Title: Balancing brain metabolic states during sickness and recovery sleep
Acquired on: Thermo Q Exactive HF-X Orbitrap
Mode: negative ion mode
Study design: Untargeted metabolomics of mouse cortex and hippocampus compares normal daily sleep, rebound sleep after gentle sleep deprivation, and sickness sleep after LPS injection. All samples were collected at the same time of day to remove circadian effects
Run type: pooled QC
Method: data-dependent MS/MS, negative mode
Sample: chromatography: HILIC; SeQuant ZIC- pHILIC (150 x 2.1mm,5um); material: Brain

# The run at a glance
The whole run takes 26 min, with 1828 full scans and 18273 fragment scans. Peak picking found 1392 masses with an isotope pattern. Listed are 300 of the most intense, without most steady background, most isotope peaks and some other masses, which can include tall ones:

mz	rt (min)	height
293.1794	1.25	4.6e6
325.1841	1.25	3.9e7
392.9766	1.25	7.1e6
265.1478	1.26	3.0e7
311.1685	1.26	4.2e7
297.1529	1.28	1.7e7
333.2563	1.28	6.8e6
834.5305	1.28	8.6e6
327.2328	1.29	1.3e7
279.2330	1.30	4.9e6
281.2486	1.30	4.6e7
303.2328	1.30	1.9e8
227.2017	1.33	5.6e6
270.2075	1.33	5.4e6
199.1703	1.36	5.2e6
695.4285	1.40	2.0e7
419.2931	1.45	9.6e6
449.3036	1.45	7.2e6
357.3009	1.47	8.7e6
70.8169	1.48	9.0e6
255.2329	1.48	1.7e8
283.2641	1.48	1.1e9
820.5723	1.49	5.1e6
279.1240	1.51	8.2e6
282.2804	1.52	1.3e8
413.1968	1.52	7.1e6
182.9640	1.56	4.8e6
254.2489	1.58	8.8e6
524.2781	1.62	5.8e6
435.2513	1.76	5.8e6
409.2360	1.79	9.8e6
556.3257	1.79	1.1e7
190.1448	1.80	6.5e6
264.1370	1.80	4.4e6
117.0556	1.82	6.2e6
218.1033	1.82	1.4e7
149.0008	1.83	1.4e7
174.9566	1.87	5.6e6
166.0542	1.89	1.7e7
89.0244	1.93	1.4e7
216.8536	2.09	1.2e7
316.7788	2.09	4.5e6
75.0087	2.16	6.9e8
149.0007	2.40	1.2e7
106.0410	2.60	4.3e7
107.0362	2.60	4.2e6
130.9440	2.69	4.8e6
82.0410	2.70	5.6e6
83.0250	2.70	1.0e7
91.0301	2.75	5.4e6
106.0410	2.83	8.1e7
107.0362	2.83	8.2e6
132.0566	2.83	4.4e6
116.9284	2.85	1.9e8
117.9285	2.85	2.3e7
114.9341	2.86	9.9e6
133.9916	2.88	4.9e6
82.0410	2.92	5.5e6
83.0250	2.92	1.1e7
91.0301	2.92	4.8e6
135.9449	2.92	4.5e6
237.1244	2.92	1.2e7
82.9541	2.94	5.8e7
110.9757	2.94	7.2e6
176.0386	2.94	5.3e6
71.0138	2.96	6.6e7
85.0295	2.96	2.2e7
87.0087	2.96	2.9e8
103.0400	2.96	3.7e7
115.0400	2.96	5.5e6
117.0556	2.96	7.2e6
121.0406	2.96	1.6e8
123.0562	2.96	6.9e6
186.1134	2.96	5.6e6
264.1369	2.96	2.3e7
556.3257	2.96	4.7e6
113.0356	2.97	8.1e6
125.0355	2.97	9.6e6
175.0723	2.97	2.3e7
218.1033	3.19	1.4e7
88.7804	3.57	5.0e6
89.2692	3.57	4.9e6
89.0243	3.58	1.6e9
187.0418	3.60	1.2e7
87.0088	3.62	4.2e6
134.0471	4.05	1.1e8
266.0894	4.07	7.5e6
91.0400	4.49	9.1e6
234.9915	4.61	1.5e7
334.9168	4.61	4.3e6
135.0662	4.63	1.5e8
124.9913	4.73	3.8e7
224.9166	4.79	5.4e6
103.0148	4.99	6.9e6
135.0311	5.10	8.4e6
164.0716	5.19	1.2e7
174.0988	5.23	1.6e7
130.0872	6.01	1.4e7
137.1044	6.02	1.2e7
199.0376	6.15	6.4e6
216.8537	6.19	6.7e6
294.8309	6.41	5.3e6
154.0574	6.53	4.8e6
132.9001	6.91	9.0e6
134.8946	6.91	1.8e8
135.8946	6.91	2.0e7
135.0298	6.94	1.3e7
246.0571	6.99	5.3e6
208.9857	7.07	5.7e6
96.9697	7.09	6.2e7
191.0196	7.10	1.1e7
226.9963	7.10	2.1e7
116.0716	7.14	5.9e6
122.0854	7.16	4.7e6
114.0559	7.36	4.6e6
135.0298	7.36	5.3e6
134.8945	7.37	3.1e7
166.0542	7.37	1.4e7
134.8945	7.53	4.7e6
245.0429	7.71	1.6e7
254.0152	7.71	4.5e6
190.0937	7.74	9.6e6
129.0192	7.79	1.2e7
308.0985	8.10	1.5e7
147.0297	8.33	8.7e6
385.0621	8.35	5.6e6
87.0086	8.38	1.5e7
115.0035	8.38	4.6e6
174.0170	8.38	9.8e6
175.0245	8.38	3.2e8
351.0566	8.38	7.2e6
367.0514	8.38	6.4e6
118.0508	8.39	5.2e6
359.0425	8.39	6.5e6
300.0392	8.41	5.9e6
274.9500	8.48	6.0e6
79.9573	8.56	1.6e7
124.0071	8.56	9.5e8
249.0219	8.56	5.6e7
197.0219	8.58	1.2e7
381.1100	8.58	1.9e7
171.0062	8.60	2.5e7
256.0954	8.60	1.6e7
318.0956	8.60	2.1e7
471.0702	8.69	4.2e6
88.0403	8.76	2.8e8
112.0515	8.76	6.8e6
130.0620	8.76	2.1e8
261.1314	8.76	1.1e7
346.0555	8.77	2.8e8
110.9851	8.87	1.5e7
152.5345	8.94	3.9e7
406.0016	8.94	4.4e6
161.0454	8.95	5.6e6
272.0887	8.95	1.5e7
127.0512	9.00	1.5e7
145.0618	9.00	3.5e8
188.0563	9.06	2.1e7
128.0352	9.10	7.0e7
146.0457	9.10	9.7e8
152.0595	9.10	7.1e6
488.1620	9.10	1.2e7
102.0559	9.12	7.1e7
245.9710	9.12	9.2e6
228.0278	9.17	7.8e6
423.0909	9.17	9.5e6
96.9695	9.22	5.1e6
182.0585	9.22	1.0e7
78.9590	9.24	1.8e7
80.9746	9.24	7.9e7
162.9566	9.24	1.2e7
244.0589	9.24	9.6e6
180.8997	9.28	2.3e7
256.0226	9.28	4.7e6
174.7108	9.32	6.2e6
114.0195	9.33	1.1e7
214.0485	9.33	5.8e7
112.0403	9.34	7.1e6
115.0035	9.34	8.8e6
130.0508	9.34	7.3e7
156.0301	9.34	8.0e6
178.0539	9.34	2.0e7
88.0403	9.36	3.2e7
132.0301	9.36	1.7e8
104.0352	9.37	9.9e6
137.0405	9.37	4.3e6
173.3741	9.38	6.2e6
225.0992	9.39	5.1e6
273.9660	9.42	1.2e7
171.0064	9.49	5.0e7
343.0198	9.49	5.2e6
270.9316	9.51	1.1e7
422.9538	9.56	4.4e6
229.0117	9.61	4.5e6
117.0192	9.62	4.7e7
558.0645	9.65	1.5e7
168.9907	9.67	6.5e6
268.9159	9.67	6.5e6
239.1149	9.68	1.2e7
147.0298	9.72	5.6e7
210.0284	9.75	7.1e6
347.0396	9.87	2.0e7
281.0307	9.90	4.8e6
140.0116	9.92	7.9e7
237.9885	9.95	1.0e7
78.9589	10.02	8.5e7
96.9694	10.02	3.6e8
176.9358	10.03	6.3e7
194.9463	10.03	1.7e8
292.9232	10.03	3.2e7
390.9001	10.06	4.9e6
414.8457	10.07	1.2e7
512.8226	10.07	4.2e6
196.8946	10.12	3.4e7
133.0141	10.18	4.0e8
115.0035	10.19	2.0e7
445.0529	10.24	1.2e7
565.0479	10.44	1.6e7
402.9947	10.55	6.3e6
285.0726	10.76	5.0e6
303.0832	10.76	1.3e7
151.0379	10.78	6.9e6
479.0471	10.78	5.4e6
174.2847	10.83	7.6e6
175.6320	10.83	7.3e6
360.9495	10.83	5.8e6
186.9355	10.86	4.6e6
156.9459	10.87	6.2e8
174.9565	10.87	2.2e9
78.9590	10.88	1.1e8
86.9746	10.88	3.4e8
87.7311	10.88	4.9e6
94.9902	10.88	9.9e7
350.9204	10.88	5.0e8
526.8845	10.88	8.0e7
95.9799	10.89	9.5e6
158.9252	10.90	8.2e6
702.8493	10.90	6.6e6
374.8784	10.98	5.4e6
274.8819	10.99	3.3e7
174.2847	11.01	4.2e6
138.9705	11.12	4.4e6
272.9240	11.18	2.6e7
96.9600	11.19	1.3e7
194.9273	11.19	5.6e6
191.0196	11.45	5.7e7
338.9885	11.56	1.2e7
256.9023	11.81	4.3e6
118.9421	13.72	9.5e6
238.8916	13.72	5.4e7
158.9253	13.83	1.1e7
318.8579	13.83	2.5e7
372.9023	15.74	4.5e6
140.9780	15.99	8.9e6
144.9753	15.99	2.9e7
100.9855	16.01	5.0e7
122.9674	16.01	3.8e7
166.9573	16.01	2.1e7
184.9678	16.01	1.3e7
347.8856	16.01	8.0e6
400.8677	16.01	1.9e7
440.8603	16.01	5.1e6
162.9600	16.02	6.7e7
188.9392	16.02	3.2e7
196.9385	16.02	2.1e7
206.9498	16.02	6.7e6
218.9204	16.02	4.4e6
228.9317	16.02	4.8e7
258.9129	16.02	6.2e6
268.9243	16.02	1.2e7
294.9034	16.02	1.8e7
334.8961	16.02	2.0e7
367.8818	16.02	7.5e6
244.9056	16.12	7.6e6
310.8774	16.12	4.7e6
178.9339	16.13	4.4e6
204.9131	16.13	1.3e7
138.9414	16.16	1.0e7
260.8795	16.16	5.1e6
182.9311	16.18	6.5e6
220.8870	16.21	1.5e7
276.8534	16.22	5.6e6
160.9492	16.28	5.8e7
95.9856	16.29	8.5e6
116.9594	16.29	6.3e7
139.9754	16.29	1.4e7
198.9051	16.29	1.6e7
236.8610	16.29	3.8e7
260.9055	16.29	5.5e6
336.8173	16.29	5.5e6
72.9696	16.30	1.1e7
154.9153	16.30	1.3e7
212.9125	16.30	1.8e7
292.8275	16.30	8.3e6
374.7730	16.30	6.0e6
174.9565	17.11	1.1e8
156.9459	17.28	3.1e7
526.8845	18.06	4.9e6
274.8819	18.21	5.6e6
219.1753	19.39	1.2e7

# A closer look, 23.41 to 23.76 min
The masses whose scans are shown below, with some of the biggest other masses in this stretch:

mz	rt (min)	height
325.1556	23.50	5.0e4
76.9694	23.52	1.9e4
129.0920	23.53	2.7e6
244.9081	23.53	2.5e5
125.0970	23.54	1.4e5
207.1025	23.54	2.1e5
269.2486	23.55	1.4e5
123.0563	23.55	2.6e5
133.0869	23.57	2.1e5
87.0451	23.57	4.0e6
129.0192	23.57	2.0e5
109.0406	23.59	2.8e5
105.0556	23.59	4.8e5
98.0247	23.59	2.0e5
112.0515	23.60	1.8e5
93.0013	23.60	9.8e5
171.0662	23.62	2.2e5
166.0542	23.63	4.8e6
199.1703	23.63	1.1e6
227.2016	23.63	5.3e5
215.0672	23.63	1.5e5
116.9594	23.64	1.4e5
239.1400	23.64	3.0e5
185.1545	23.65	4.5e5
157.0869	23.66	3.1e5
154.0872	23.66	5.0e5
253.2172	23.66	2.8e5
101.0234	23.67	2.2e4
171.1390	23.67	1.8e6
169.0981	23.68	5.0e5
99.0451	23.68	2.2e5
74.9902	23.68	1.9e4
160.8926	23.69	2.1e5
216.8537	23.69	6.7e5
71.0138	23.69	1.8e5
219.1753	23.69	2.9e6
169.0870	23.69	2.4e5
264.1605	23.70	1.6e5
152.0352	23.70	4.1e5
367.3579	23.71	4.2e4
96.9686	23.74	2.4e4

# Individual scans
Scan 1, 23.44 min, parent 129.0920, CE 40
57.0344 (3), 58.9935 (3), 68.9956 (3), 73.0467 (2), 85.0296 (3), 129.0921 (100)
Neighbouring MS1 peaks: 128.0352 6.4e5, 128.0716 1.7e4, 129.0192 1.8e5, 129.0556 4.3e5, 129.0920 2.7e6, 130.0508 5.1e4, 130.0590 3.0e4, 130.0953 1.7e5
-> C7H13O2-; most likely C7H14O2 as [M-H]-. No structure assigned.

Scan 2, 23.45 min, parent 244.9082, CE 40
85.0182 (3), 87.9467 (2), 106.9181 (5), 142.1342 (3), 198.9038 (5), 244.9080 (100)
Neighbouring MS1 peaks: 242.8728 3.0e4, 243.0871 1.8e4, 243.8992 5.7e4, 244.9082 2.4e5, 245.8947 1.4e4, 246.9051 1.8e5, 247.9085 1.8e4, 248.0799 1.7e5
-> Likely inorganic or metal-containing ion. Estimated probability 0.65.

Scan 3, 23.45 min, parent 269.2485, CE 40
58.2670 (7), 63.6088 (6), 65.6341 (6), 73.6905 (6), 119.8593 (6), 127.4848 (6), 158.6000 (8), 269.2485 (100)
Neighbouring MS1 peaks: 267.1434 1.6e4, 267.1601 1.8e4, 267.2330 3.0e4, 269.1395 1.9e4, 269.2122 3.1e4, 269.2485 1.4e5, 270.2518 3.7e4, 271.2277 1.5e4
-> Ion formula probably C17H33O2-. A better scan would help confirm this.

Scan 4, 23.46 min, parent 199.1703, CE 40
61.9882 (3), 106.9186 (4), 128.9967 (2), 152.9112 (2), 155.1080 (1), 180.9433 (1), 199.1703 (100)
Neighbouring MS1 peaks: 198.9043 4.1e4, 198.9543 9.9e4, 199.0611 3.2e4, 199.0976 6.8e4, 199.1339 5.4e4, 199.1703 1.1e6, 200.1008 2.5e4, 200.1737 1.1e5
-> The ion is C12H23O2-.

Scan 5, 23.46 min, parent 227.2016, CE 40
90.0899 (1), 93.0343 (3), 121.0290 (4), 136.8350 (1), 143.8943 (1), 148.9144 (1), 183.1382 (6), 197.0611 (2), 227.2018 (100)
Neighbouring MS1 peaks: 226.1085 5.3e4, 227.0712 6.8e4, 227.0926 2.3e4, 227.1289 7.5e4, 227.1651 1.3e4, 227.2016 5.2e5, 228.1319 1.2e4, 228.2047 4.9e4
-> C14H27O2-; most likely C14H28O2 as [M-H]-. No structure assigned.

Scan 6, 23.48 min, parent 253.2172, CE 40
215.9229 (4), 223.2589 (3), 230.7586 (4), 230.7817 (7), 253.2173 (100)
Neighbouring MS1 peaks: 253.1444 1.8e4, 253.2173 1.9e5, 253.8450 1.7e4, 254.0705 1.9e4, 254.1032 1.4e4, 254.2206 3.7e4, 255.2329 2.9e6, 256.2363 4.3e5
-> The ion is C16H29O2-.

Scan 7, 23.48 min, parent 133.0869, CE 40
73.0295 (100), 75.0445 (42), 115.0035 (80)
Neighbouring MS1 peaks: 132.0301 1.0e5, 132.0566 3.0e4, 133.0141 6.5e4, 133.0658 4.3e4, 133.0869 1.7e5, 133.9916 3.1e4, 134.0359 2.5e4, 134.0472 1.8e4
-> C6H13O3-; most likely C6H14O3 as [M-H]-. No structure assigned. Estimated probability 0.73.
Peaks:
73.0295 = C3H5O2- (C3H8O lost)
75.0445 = C3H7O2- (C3H6O lost)

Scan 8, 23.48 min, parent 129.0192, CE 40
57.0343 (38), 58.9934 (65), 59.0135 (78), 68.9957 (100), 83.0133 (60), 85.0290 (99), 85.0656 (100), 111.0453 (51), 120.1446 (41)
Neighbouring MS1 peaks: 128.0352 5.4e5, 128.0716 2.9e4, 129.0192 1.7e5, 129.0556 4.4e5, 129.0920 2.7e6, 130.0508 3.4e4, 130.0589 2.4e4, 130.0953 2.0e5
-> The ion is C5H5O4-. The spectrum may be mixed.

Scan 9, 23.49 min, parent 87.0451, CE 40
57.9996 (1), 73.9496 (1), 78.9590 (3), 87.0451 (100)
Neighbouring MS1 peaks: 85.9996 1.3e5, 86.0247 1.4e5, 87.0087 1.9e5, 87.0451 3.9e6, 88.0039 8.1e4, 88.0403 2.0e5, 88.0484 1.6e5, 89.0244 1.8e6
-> The ion is C4H7O2-.

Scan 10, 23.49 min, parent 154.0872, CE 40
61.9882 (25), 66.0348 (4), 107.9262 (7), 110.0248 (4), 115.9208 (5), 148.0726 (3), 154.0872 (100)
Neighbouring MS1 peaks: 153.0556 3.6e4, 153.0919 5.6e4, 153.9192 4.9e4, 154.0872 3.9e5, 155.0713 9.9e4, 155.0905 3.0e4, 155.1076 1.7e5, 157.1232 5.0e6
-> Ion formula probably C8H12NO2-.

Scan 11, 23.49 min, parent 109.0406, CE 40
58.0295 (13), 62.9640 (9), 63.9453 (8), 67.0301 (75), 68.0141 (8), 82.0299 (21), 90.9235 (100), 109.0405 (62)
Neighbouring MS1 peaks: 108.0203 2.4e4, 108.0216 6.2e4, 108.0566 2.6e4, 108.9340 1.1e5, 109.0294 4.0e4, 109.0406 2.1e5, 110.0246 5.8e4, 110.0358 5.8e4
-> C5H5N2O-; most likely C5H6N2O as [M-H]-. No structure assigned.

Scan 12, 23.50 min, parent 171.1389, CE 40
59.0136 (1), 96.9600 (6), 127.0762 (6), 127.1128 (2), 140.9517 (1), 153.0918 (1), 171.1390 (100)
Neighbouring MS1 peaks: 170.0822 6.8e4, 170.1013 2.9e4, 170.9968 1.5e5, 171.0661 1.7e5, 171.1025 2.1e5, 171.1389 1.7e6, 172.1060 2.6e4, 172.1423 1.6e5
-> C10H19O2-; most likely C10H20O2 as [M-H]-. No structure assigned. Estimated probability 0.99.
Peaks:
59.0136 = C2H3O2- (C8H16 lost)
127.0762 = C7H11O2- (C3H8 lost)
127.1128 = C8H15O- (C2H4O lost)
171.1390 = C10H19O2- precursor

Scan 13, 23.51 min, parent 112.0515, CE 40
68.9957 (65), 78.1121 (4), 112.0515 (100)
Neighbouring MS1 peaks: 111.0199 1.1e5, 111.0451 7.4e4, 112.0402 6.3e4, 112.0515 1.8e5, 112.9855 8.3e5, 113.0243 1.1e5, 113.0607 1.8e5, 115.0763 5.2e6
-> The ion is C4H6N3O-. A better scan would help confirm this.

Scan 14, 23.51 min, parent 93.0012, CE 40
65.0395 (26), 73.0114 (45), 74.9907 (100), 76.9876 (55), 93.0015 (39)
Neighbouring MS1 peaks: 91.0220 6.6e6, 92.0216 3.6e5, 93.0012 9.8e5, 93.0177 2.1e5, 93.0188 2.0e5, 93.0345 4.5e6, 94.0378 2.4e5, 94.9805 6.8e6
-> Ion formula probably C2H5O2S-. This ion alone may not settle the call. The spectrum may be mixed.

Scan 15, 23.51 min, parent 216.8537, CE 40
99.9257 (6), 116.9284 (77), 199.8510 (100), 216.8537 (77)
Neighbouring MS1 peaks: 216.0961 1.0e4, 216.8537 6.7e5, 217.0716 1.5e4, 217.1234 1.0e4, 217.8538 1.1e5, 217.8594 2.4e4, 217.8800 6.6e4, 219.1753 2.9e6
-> Likely inorganic or metal-containing ion. Estimated probability 0.80.

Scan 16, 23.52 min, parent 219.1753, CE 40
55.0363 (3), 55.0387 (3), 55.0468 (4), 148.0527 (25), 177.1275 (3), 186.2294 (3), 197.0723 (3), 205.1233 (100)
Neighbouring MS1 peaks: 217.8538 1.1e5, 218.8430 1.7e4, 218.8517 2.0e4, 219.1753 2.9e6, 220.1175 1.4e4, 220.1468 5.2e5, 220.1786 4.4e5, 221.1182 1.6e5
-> Ion formula probably C15H23O-. Much of the strong signal is not assigned to this ion.

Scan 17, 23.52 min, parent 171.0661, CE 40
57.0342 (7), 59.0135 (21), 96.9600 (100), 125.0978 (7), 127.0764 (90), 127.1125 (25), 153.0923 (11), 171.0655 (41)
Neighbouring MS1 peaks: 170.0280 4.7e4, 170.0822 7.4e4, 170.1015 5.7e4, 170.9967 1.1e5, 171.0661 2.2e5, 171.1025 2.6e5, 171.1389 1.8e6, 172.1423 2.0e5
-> The ion is C8H11O4-. The spectrum may be mixed.

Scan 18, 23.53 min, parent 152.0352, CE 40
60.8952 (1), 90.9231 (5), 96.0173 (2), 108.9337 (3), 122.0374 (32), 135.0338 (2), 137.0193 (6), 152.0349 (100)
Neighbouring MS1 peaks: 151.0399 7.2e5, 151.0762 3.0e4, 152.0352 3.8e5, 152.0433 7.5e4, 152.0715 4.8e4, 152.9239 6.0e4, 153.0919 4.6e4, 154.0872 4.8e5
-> C7H6NO3-; most likely C7H7NO3 as [M-H]-. No structure assigned.

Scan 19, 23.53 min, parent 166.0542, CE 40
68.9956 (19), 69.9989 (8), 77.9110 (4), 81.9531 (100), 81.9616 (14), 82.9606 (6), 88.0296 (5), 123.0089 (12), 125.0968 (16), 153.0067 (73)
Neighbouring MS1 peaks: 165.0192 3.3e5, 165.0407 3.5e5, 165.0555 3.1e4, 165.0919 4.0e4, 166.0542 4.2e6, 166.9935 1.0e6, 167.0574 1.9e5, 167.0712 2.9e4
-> Ion formula probably C5H12NO3S-. A better scan would help confirm this. Much of the strong signal is not assigned to this ion.

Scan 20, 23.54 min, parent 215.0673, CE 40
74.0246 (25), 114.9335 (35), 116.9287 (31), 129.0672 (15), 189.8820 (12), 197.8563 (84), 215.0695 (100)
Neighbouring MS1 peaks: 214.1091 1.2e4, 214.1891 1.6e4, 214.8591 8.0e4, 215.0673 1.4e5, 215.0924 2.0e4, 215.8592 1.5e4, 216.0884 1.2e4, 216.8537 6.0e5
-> Neutral losses: C3H2O3 to 129.0672. No confident formula. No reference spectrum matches.

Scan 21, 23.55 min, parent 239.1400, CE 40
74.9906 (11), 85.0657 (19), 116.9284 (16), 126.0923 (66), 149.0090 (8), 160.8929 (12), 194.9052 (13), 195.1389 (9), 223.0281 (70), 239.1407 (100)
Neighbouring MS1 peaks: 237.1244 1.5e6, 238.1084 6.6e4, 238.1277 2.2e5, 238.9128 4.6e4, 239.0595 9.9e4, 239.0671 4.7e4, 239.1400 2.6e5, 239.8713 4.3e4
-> Ion formula probably C12H19N2O3-. The spectrum may be mixed.

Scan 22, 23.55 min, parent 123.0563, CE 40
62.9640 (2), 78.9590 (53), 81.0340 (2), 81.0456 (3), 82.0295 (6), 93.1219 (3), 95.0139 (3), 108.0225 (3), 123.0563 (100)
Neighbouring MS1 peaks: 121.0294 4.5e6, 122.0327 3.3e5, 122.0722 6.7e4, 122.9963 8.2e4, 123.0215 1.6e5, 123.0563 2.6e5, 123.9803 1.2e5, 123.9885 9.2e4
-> C6H7N2O-; most likely C6H8N2O as [M-H]-. No structure assigned. The spectrum may be mixed.

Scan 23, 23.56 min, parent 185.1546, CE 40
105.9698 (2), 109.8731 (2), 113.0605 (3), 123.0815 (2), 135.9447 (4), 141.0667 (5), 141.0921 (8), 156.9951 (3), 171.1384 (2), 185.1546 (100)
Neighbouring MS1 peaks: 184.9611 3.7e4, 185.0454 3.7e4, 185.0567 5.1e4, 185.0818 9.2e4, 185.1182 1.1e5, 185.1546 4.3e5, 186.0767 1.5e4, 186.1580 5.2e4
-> C11H21O2-; most likely C11H22O2 as [M-H]-. No structure assigned.

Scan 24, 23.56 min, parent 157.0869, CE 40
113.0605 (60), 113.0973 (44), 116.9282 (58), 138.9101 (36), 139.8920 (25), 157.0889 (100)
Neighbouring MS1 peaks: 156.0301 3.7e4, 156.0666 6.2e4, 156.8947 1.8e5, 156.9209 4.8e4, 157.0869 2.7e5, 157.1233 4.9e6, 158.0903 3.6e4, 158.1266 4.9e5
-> C8H13O3-; most likely C8H14O3 as [M-H]-. No structure assigned. The spectrum may be mixed.

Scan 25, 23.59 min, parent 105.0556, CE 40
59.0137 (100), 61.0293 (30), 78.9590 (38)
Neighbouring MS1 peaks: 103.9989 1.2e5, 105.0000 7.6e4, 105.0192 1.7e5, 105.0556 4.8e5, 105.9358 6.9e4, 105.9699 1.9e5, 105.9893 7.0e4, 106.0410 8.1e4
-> [M-H]- of C4H10O3; a weak lead is Diethylene glycol, OCCOCCO or something close to it. Estimated probability 0.51.
Ranked candidates for C4H10O3 [M-H]-:
Diethylene glycol, OCCOCCO: 0.47
other: 0.53
Peaks:
59.0137 = C2H3O2- (C2H6O lost)
61.0293 = C2H5O2- (C2H4O lost)

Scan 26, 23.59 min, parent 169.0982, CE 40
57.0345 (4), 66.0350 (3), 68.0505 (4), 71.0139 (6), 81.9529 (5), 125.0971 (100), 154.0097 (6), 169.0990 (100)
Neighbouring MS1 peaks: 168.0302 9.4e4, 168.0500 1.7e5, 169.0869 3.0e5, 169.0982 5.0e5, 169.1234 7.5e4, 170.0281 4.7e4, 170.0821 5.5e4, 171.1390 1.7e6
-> The ion is C8H13N2O2-.

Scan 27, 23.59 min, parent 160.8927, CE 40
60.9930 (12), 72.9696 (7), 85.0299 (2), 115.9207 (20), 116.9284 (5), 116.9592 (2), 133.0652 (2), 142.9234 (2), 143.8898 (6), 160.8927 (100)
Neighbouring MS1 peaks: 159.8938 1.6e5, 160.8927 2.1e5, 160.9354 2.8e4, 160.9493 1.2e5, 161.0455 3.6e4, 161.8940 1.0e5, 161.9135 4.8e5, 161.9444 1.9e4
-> Likely inorganic or metal-containing ion. Estimated probability 0.80.

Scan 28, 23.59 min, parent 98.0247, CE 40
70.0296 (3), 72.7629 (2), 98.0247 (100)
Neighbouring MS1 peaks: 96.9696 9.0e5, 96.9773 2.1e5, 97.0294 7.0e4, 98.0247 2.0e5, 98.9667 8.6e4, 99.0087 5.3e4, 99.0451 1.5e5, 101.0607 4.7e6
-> The ion is C4H4NO2-. A better scan would help confirm this. Estimated probability 0.93.
Ranked candidates for C4H5NO2 [M-H]-:
Succinimide, O=C1CCC(=O)N1: 0.31
methyl cyanoacetate, COC(=O)CC#N: 0.04
2-hydroxy-1,2-dihydropyrrol-3-one, O=C1C=CNC1O: 0.04
other: 0.61
Peaks:
70.0296 = C3H4NO- (CO lost)
98.0247 = C4H4NO2- precursor

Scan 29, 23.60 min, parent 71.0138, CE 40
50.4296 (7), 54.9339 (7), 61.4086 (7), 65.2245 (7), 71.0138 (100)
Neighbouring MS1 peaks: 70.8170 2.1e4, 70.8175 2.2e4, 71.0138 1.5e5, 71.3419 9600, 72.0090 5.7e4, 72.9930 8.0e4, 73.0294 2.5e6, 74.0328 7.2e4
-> The ion is C3H3O2-. Possibly formed in the source.

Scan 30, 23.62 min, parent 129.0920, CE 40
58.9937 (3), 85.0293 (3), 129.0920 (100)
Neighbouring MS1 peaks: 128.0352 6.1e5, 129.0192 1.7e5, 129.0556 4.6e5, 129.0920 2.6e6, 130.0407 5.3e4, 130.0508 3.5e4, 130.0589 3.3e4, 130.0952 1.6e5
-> The ion is C7H13O2-. Estimated probability 1.00.
Peaks:
85.0293 = C4H5O2- (C3H8 lost)
129.0920 = C7H13O2- precursor

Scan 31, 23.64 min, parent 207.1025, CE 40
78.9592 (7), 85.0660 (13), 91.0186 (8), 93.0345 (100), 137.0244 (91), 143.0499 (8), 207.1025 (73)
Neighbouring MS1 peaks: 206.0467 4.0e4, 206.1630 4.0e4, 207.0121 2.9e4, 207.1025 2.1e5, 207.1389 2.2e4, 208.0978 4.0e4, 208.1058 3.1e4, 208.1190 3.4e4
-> C12H15O3-; most likely C12H16O3 as [M-H]-. No structure assigned. Estimated probability 1.00. Likely class: Benzene and substituted derivatives.
Ranked candidates for C12H16O3 [M-H]-:
Isoamyl salicylate, CC(C)CCOC(=O)c1ccccc1O: 0.36
Amyl salicylate, CCCCCOC(=O)c1ccccc1O: 0.21
2-methylbutyl 2-hydroxybenzoate, CCC(C)COC(=O)c1ccccc1O: 0.04
other: 0.39
Peaks:
85.0660 = C5H9O- (C7H6O2 lost)
93.0345 = C6H5O- (C6H10O2 lost)
137.0244 = C7H5O3- (C5H10 lost)
143.0499 = C10H7O-
207.1025 = C12H15O3- precursor

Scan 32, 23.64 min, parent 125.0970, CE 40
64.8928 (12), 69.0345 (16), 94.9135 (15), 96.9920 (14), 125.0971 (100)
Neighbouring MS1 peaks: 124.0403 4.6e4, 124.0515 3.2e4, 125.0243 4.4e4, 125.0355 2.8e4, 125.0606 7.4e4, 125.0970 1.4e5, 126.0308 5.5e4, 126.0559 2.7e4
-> C8H13O-; most likely C8H14O as [M-H]-. No structure assigned. The spectrum may be mixed.

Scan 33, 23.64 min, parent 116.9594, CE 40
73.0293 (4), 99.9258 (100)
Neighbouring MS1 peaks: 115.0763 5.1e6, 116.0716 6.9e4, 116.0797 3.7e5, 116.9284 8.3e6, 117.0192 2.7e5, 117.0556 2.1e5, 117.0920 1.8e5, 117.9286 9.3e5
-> Likely inorganic or metal-containing ion. Estimated probability 0.80. The spectrum may be mixed.

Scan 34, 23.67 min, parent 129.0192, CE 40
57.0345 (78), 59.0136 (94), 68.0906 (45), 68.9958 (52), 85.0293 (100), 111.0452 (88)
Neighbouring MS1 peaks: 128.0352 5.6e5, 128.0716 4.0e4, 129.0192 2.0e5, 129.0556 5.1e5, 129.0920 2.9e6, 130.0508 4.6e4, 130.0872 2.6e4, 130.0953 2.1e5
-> The ion is C5H5O4-. Estimated probability 1.00.
Peaks:
57.0345 = C3H5O- (C2O3 lost)
59.0136 = C2H3O2- (C3H2O2 lost)
85.0293 = C4H5O2- (CO2 lost)

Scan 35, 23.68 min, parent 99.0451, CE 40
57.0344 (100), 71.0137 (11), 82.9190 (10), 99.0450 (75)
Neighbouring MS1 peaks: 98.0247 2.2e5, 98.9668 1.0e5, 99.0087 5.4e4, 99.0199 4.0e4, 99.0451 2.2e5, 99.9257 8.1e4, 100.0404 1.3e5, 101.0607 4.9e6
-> C5H7O2-; most likely C5H8O2 as [M-H]-. No structure assigned. Estimated probability 0.96.
Ranked candidates for C5H8O2 [M-H]-:
Acetylacetone, CC(=O)CC(C)=O: 0.04
3-hydroxy-3-methylcyclobutan-1-one, CC1(O)CC(=O)C1: 0.03
CCC(=O)C(C)=O: 0.03
other: 0.90
Peaks:
57.0344 = C3H5O- (C2H2O lost)
71.0137 = C3H3O2- (C2H4 lost)
99.0450 = C5H7O2- precursor

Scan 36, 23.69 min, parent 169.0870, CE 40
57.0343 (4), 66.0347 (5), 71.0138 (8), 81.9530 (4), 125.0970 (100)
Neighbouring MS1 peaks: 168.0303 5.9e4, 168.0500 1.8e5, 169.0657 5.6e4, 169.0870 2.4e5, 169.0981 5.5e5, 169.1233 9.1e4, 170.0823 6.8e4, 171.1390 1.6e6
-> C9H13O3-; most likely C9H14O3 as [M-H]-. No structure assigned. A better scan would help confirm this. Estimated probability 0.90. The spectrum may be mixed.
Ranked candidates for C9H14O3 [M-H]-:
CC(=O)C1CC(C(=O)O)C1(C)C: 0.13
2,2-dimethyl-4-oxocyclohexane-1-carboxylic acid, CC1(C)CC(=O)CCC1C(=O)O: 0.07
3,3-dimethyl-4-oxocyclohexane-1-carboxylic acid, CC1(C)CC(C(=O)O)CCC1=O: 0.04
2,2-dimethyl-5-oxocyclohexane-1-carboxylic acid, CC1(C)CCC(=O)CC1C(=O)O: 0.04
1-methyl-2-oxabicyclo[2.2.2]octane-3-carboxylic acid, CC12CCC(CC1)C(C(=O)O)O2: 0.03
other: 0.69
Peaks:
57.0343 = C3H5O- (C6H8O2 lost)
71.0138 = C3H3O2- (C6H10O lost)
125.0970 = C8H13O- (CO2 lost)

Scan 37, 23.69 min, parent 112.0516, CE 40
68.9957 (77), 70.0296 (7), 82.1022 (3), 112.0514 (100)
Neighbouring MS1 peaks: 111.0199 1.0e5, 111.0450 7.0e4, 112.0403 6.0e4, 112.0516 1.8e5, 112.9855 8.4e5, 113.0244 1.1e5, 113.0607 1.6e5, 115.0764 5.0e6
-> C4H6N3O-; most likely C4H7N3O as [M-H]-. No structure assigned.

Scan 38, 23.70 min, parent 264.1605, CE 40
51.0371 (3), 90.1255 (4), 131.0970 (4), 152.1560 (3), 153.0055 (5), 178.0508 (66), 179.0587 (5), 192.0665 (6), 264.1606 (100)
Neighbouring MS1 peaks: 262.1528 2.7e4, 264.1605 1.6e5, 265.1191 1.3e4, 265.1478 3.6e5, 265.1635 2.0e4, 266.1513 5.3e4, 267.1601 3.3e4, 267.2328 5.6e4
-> C15H22NO3-; most likely C15H23NO3 as [M-H]-. No structure assigned. Estimated probability 0.98.
Peaks:
178.0508 = C9H8NO3- (C6H14 lost)
192.0665 = C10H10NO3- (C5H12 lost)
264.1606 = C15H22NO3- precursor

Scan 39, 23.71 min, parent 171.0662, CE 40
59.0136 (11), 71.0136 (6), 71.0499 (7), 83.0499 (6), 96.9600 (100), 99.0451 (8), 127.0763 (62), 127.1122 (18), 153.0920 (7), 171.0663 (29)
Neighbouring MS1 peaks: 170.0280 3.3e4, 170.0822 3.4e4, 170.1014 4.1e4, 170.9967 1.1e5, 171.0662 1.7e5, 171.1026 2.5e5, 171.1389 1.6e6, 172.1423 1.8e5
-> The ion is C8H11O4-. The spectrum may be mixed.

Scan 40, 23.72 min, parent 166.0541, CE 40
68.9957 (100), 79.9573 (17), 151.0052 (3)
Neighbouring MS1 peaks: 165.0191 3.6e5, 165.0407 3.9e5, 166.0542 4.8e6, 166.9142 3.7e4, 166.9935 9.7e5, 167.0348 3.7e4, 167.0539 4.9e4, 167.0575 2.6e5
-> Ion formula probably C5H12NO3S-. A better scan would help confirm this. Much of the strong signal is not assigned to this ion.

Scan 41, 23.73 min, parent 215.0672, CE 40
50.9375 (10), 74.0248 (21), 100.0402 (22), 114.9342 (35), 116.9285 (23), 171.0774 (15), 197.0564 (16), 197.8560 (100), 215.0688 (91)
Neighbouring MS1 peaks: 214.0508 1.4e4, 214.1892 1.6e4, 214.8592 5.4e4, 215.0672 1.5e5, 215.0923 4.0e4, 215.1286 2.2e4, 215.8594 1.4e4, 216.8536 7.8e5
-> Neutral losses: H2O to 197.0564, CO2 to 171.0774. No confident formula. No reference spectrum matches.

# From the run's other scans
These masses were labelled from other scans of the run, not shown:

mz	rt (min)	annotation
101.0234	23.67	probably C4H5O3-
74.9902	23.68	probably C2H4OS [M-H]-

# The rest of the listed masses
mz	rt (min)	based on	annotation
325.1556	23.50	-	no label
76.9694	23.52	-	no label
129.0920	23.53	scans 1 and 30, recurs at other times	probably C7H14O2 [M-H]- (perhaps background, or a peak's tail)
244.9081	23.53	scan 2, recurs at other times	probably an inorganic or metal-containing ion (perhaps background, or a peak's tail)
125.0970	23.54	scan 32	probably C8H14O [M-H]- (the spectrum may be mixed)
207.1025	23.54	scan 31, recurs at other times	probably C12H16O3 [M-H]- (perhaps background, or a peak's tail)
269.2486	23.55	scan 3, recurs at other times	tentatively C17H33O2- (perhaps background, or a peak's tail)
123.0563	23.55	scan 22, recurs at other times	probably C6H8N2O [M-H]- (the spectrum may be mixed) (perhaps background, or a peak's tail)
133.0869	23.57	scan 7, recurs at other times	probably C6H14O3 [M-H]- (perhaps background, or a peak's tail)
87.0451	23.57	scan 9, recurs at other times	probably C4H7O2- (perhaps background, or a peak's tail)
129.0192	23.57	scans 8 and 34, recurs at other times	probably C5H5O4- (the spectrum may be mixed) (perhaps background, or a peak's tail)
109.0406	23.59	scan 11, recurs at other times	probably C5H6N2O [M-H]- (perhaps background, or a peak's tail)
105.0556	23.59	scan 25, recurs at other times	tentatively Diethylene glycol or an isomer, C4H10O3 [M-H]-, usually a lab contaminant (perhaps background, or a peak's tail)
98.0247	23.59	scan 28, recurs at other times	probably C4H4NO2- (perhaps background, or a peak's tail)
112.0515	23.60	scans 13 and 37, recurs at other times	probably C4H7N3O [M-H]- (perhaps background, or a peak's tail)
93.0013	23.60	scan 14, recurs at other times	tentatively C2H5O2S- (the spectrum may be mixed) (perhaps background, or a peak's tail)
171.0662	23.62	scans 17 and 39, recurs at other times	probably C8H11O4- (the spectrum may be mixed) (perhaps background, or a peak's tail)
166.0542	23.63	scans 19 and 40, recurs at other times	tentatively C5H12NO3S- (the spectrum may be mixed) (perhaps background, or a peak's tail)
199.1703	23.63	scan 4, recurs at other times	probably C12H23O2- (perhaps background, or a peak's tail)
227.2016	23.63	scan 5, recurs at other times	probably C14H28O2 [M-H]- (perhaps background, or a peak's tail)
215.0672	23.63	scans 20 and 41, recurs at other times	no label (perhaps background, or a peak's tail)
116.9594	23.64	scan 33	probably an inorganic or metal-containing ion
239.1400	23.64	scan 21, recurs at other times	tentatively C12H19N2O3- (the spectrum may be mixed) (perhaps background, or a peak's tail)
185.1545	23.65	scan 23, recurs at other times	probably C11H22O2 [M-H]- (perhaps background, or a peak's tail)
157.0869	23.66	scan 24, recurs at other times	probably C8H14O3 [M-H]- (the spectrum may be mixed) (perhaps background, or a peak's tail)
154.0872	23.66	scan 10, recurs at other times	tentatively C8H12NO2- (perhaps background, or a peak's tail)
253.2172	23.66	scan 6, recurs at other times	probably C16H29O2- (perhaps background, or a peak's tail)
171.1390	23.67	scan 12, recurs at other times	probably C10H20O2 [M-H]- (perhaps background, or a peak's tail)
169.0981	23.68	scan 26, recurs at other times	probably C8H13N2O2- (perhaps background, or a peak's tail)
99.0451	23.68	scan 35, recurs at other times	probably C5H8O2 [M-H]- (perhaps background, or a peak's tail)
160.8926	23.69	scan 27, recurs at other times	probably an inorganic or metal-containing ion (perhaps background, or a peak's tail)
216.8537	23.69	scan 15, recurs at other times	probably an inorganic or metal-containing ion (perhaps background, or a peak's tail)
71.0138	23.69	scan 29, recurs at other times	probably C3H3O2- (perhaps background, or a peak's tail)
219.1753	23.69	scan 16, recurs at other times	tentatively C15H23O- (the spectrum may be mixed) (perhaps background, or a peak's tail)
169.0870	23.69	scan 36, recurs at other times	probably C9H14O3 [M-H]- (the spectrum may be mixed) (perhaps background, or a peak's tail)
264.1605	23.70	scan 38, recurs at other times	probably C15H23NO3 [M-H]- (perhaps background, or a peak's tail)
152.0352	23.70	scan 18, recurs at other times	probably C7H7NO3 [M-H]- (perhaps background, or a peak's tail)
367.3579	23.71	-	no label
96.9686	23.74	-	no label